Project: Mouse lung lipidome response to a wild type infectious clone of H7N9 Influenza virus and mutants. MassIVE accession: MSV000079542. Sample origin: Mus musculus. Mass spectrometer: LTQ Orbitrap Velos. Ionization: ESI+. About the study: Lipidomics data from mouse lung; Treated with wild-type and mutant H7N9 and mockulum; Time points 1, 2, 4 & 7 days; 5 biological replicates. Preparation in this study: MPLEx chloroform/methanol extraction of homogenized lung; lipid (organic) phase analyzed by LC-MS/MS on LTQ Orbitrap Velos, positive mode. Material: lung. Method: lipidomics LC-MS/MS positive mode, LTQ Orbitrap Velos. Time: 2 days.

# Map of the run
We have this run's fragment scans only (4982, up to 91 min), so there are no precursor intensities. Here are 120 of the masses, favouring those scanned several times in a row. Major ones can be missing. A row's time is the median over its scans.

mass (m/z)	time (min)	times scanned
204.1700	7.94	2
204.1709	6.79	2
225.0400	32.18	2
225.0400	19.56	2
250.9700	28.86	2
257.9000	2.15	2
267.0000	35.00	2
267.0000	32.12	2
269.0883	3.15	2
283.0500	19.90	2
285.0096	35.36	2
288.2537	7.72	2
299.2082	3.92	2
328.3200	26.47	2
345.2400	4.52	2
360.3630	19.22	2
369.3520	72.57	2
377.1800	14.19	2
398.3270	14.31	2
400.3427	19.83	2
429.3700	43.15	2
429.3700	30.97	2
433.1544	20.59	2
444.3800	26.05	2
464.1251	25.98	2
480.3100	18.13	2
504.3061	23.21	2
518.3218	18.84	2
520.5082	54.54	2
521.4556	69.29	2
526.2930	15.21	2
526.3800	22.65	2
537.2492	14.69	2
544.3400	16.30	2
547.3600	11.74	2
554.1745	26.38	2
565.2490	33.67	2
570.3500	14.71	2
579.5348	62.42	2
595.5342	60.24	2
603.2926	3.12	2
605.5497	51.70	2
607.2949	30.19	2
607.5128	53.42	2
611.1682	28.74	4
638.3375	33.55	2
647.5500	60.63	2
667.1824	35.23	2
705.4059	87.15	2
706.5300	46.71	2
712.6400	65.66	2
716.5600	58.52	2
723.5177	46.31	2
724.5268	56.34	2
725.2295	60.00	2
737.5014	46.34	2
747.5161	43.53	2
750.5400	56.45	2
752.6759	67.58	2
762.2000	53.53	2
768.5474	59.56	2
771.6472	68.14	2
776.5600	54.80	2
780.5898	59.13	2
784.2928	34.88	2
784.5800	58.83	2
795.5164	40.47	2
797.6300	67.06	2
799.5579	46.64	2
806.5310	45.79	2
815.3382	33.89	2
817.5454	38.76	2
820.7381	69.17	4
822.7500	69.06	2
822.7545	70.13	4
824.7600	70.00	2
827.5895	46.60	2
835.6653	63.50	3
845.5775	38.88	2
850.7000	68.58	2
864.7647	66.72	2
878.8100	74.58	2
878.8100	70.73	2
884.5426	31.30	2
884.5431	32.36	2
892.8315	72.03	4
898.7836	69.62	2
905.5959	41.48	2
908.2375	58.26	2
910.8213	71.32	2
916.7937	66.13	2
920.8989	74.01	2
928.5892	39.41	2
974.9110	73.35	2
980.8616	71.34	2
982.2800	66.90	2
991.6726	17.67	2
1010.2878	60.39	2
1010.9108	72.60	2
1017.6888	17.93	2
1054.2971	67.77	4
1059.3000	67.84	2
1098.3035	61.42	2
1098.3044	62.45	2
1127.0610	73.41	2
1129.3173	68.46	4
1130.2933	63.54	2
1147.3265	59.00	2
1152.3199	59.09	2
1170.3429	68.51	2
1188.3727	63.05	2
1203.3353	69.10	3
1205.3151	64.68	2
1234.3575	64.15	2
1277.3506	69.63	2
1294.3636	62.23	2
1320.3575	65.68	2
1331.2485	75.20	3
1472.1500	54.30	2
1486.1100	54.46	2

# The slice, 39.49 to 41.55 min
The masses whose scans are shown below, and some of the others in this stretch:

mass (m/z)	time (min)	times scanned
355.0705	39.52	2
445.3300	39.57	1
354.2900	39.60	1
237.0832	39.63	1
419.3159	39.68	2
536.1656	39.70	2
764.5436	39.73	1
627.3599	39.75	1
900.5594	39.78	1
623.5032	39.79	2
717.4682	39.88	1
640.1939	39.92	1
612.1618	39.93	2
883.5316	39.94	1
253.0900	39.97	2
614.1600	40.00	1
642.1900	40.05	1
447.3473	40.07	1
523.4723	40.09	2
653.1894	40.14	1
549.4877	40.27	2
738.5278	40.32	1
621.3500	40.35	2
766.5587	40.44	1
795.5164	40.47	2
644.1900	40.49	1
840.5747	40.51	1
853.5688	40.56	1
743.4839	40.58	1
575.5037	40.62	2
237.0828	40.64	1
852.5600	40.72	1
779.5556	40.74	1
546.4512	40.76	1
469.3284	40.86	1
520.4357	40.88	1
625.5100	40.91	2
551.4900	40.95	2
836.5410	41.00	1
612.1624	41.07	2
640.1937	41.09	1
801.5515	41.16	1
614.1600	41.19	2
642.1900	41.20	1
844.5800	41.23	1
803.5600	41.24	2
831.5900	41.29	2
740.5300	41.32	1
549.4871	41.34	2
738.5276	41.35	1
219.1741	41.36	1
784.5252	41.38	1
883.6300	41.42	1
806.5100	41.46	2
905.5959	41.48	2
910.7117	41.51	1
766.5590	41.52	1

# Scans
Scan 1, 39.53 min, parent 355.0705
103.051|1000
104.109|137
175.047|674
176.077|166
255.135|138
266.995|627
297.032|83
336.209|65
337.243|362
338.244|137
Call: Likely siloxane background ion. This scan alone may not settle the call.

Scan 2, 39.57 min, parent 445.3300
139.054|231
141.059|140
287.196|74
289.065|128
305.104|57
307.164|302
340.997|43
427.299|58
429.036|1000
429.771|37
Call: Likely siloxane background ion. This scan alone may not settle the call.

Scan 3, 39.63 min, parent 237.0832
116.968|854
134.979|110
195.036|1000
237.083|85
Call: Likely inorganic or metal-containing ion.

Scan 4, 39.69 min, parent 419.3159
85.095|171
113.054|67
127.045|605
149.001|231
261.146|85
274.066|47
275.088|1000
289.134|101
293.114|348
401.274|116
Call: The ion is C26H43O4+. This scan alone may not settle the call. Much of the strong signal is not assigned to this ion.

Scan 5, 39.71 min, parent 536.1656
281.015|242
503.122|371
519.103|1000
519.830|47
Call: Likely siloxane background ion. This scan alone may not settle the call.

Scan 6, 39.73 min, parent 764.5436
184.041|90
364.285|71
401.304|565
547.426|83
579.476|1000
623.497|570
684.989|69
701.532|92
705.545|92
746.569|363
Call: Ion formula probably C40H79NO10P+.
Peak assignments: 705.545: C39H78O8P+ (CHNO2 lost); 401.304: C26H41O3+; 364.285: C22H38NO3+

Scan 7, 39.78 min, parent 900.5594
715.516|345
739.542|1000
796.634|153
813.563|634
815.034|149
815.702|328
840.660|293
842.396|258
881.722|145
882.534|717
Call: Ion formula probably C47H83NO13P+. This ion alone may not settle the call.

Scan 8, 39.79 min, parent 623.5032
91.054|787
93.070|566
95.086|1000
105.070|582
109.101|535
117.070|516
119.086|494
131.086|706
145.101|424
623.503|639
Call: The ion is C41H67O4+. Likely class: Glycerolipids.
Peak assignments: 623.503: C41H67O4+ (precursor); 145.101: C11H13+; 131.086: C10H11+; 119.086: C9H11+; 117.070: C9H9+; 109.101: C8H13+; 105.070: C8H9+; 95.086: C7H11+; 93.070: C7H9+; 91.054: C7H7+

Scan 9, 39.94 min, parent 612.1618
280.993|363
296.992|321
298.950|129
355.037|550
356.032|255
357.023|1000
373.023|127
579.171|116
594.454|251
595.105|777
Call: Likely siloxane background ion. This scan alone may not settle the call.

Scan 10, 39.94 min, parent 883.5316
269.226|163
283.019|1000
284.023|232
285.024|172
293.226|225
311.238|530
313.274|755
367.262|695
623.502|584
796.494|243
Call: The ion is C47H80O13P+. Likely class: Glycerophospholipids.
Peak assignments: 313.274: C19H37O3+; 311.238: C22H31O+; 269.226: C20H29+

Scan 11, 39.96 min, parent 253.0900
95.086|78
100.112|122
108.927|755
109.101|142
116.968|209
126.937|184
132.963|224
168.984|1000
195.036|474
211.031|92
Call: By mass alone: 109.101 C8H13+, 95.086 C7H11+.

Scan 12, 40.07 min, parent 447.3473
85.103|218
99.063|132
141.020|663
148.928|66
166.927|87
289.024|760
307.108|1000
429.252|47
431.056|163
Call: Ion formula probably C28H47O4+. This ion alone may not settle the call. Much of the strong signal is not assigned to this ion.

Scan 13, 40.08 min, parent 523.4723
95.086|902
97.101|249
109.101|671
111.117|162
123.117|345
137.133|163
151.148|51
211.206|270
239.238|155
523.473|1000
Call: The ion is C33H63O4+. Likely class: Glycerolipids.
Peak assignments: 523.473: C33H63O4+ (precursor); 239.238: C16H31O+; 211.206: C14H27O+; 151.148: C11H19+; 137.133: C10H17+; 123.117: C9H15+; 111.117: C8H15+; 109.101: C8H13+; 97.101: C7H13+; 95.086: C7H11+

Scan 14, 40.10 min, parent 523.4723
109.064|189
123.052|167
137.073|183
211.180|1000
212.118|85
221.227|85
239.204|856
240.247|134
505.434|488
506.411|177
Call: The ion is C33H63O4+. This scan alone may not settle the call.

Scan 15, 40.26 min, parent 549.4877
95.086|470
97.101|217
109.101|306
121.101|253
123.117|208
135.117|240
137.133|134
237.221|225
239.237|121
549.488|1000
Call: C35H65O4+; most likely C35H66O5 as [M+H-H2O]+. No structure assigned. Likely class: Glycerolipids.
Peak assignments: 549.488: C35H65O4+ (precursor); 239.237: C16H31O+; 237.221: C16H29O+; 137.133: C10H17+; 135.117: C10H15+; 123.117: C9H15+; 121.101: C9H13+; 109.101: C8H13+; 97.101: C7H13+; 95.086: C7H11+

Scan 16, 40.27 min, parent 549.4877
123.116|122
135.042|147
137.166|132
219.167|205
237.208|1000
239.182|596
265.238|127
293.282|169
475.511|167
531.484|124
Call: The ion is C35H65O4+. This scan alone may not settle the call.

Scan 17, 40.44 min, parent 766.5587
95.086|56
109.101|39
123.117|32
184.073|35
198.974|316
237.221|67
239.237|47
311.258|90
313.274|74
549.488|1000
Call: Ion formula probably C40H81NO10P+.
Peak assignments: 549.488: C35H65O4+; 313.274: C19H37O3+; 311.258: C19H35O3+; 239.237: C16H31O+; 237.221: C16H29O+; 95.086: C7H11+

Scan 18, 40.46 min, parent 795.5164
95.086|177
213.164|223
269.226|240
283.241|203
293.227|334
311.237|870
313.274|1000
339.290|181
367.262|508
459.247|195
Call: C44H76O10P+; most likely C44H77O11P as [M+H-H2O]+. No structure assigned. Likely class: Glycerophospholipids.
Peak assignments: 339.290: C21H39O3+; 313.274: C19H37O3+; 311.237: C22H31O+; 293.227: C22H29+; 283.241: C21H31+; 269.226: C20H29+; 213.164: C16H21+; 95.086: C7H11+

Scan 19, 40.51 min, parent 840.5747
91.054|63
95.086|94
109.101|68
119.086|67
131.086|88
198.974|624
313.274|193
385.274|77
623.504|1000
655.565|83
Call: Ion formula probably C46H83NO10P+.
Peak assignments: 655.565: C43H75O4+ (C3H8NO6P lost); 313.274: C19H37O3+; 131.086: C10H11+; 119.086: C9H11+; 109.101: C8H13+; 95.086: C7H11+; 91.054: C7H7+

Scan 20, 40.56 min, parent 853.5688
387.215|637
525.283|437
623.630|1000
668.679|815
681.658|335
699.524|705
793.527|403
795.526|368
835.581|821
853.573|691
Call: Ion formula probably C46H82N2O10P+. This ion alone may not settle the call.

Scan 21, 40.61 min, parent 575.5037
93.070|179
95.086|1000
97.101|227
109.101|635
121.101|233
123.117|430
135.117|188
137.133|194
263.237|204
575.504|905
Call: The ion is C37H67O4+.
Peak assignments: 575.504: C37H67O4+ (precursor); 263.237: C18H31O+; 137.133: C10H17+; 135.117: C10H15+; 123.117: C9H15+; 121.101: C9H13+; 109.101: C8H13+; 97.101: C7H13+; 95.086: C7H11+; 93.070: C7H9+

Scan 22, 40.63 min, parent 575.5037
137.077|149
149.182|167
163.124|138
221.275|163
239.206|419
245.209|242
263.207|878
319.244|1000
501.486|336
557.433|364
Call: Ion formula probably C37H67O4+. This scan alone may not settle the call.

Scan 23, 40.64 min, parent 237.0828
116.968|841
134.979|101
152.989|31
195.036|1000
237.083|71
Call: Likely inorganic or metal-containing ion.

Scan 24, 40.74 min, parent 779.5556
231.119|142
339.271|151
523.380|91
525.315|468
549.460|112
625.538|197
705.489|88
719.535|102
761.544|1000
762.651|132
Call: Neutral losses: H2O to 761.544, C2H4O2 to 719.535.

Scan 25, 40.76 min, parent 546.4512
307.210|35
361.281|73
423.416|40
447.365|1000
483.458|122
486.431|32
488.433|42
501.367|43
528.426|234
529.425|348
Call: Ion formula probably C34H60NO4+.
Peak assignments: 529.425: C34H57O4+ (NH3 lost); 447.365: C32H47O+

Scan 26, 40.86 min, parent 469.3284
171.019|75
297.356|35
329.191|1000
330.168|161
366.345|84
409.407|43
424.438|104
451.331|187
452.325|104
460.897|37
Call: Ion formula probably C28H46NaO4+. This ion alone may not settle the call.

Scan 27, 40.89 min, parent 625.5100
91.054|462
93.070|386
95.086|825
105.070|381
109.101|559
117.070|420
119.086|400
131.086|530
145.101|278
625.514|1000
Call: By mass alone: 145.101 C11H13+, 131.086 C10H11+, 119.086 C9H11+, 117.070 C9H9+, 109.101 C8H13+, 105.070 C8H9+, 95.086 C7H11+, 93.070 C7H9+, 91.054 C7H7+. Possible markers: 91.054 (benzyl or tropylium).

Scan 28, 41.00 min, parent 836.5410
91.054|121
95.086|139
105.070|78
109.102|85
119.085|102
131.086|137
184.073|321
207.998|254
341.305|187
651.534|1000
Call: Fragments are those of a phosphatidylserine. Mass fits PS 40:6, C46H78NO10P, as [M+H]+.
Peak assignments: 341.305: C21H41O3+; 131.086: C10H11+; 119.085: C9H11+; 109.102: C8H13+; 105.070: C8H9+; 95.086: C7H11+; 91.054: C7H7+

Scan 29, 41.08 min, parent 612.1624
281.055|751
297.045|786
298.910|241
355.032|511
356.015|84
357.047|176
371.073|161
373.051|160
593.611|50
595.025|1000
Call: Likely siloxane background ion. This scan alone may not settle the call.

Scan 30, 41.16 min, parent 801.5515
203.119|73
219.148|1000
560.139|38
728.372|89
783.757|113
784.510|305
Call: Ion formula probably C48H73N4O6+. This ion alone may not settle the call.
Peak assignments: 203.119: C12H15N2O+

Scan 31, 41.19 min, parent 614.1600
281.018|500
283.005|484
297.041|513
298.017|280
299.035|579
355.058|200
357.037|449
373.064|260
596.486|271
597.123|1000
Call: Likely siloxane background ion. This scan alone may not settle the call.

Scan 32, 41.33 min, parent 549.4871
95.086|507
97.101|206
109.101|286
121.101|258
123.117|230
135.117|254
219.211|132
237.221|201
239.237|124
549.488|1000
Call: C35H65O4+; most likely C35H66O5 as [M+H-H2O]+. No structure assigned. Likely class: Glycerolipids.
Peak assignments: 549.488: C35H65O4+ (precursor); 239.237: C16H31O+; 237.221: C16H29O+; 219.211: C16H27+; 135.117: C10H15+; 123.117: C9H15+; 121.101: C9H13+; 109.101: C8H13+; 97.101: C7H13+; 95.086: C7H11+

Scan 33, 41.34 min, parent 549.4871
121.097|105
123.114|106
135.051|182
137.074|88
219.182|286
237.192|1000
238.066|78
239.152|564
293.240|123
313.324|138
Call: The ion is C35H65O4+. This scan alone may not settle the call.

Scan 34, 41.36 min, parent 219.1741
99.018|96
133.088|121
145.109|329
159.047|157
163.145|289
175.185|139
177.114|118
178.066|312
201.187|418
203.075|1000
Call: Neutral losses: CO2 to 175.185.

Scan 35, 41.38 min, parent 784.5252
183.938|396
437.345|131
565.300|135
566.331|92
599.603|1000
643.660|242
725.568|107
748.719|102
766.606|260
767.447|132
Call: Ion formula probably C48H70N3O6+. This ion alone may not settle the call. Much of the strong signal is not assigned to this ion.

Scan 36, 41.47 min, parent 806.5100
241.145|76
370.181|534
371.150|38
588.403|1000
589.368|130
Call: C48H69N3NaO6+; most likely C48H69N3O6 as [M+Na]+. No structure assigned. Likely class: Benzene and substituted derivatives. This scan alone may not settle the call.
Peak assignments: 370.181: C25H24NO2+; 241.145: C13H21O4+

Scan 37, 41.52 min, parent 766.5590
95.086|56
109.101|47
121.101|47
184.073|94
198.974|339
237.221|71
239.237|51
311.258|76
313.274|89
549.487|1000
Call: Ion formula probably C40H81NO10P+.
Peak assignments: 549.487: C35H65O4+; 313.274: C19H37O3+; 311.258: C19H35O3+; 239.237: C16H31O+; 237.221: C16H29O+; 184.073: C5H15NO4P+; 121.101: C9H13+; 109.101: C8H13+; 95.086: C7H11+

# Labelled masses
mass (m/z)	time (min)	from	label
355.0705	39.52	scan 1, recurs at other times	probably a siloxane background ion (perhaps background, or a peak's tail)
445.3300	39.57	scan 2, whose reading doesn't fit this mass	not assigned
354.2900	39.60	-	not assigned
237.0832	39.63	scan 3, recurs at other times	probably an inorganic or metal-containing ion (perhaps background, or a peak's tail)
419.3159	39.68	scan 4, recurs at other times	probably C26H43O4+ (the spectrum may be mixed) (perhaps background, or a peak's tail)
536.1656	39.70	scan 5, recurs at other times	probably a siloxane background ion (perhaps background, or a peak's tail)
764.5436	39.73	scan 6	tentatively C40H79NO10P+
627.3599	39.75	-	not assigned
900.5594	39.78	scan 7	tentatively C47H83NO13P+
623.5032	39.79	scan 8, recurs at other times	C41H67O4+ (perhaps background, or a peak's tail)
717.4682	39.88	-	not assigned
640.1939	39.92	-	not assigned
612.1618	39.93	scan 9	probably a siloxane background ion
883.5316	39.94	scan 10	C47H80O13P+
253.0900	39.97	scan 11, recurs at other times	not assigned (perhaps background, or a peak's tail)
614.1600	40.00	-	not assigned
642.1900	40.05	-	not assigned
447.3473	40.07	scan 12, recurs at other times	tentatively C28H47O4+ (the spectrum may be mixed) (perhaps background, or a peak's tail)
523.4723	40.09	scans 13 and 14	C33H63O4+
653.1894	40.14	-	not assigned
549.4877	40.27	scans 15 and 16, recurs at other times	probably C35H66O5 [M+H-H2O]+ (perhaps background, or a peak's tail)
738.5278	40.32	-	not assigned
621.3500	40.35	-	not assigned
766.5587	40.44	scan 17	tentatively C40H81NO10P+
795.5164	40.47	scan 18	probably C44H77O11P [M+H-H2O]+
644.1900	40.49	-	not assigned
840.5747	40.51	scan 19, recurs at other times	tentatively C46H83NO10P+ (perhaps background, or a peak's tail)
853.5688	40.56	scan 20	tentatively C46H82N2O10P+
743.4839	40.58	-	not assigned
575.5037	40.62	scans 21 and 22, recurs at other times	C37H67O4+ (perhaps background, or a peak's tail)
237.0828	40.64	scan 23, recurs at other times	probably an inorganic or metal-containing ion (perhaps background, or a peak's tail)
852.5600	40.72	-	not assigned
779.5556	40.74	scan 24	not assigned
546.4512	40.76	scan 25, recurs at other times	tentatively C34H60NO4+ (perhaps background, or a peak's tail)
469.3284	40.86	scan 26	tentatively C28H46NaO4+
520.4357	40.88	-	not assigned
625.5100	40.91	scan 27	not assigned
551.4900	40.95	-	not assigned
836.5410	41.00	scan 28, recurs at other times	PS 40:6, C46H78NO10P [M+H]+ (perhaps background, or a peak's tail)
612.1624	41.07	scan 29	probably a siloxane background ion
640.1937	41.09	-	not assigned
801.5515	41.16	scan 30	tentatively C48H73N4O6+
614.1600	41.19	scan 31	probably a siloxane background ion
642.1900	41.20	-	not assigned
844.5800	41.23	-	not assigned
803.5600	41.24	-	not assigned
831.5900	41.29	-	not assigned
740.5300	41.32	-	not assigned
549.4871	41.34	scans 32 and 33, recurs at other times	probably C35H66O5 [M+H-H2O]+ (perhaps background, or a peak's tail)
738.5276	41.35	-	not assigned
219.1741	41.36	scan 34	not assigned
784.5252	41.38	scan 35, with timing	probably [M+H]+ of the molecule that gives 806.5100 (C48H69N3O6)
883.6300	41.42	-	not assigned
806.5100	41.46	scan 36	probably C48H69N3O6 [M+Na]+
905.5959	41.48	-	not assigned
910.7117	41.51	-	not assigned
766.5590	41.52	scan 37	tentatively C40H81NO10P+

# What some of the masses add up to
- At 41.46 min, 2 masses probably come from one molecule, C48H69N3O6: 806.5100 [M+Na]+ and 784.5252 [M+H]+.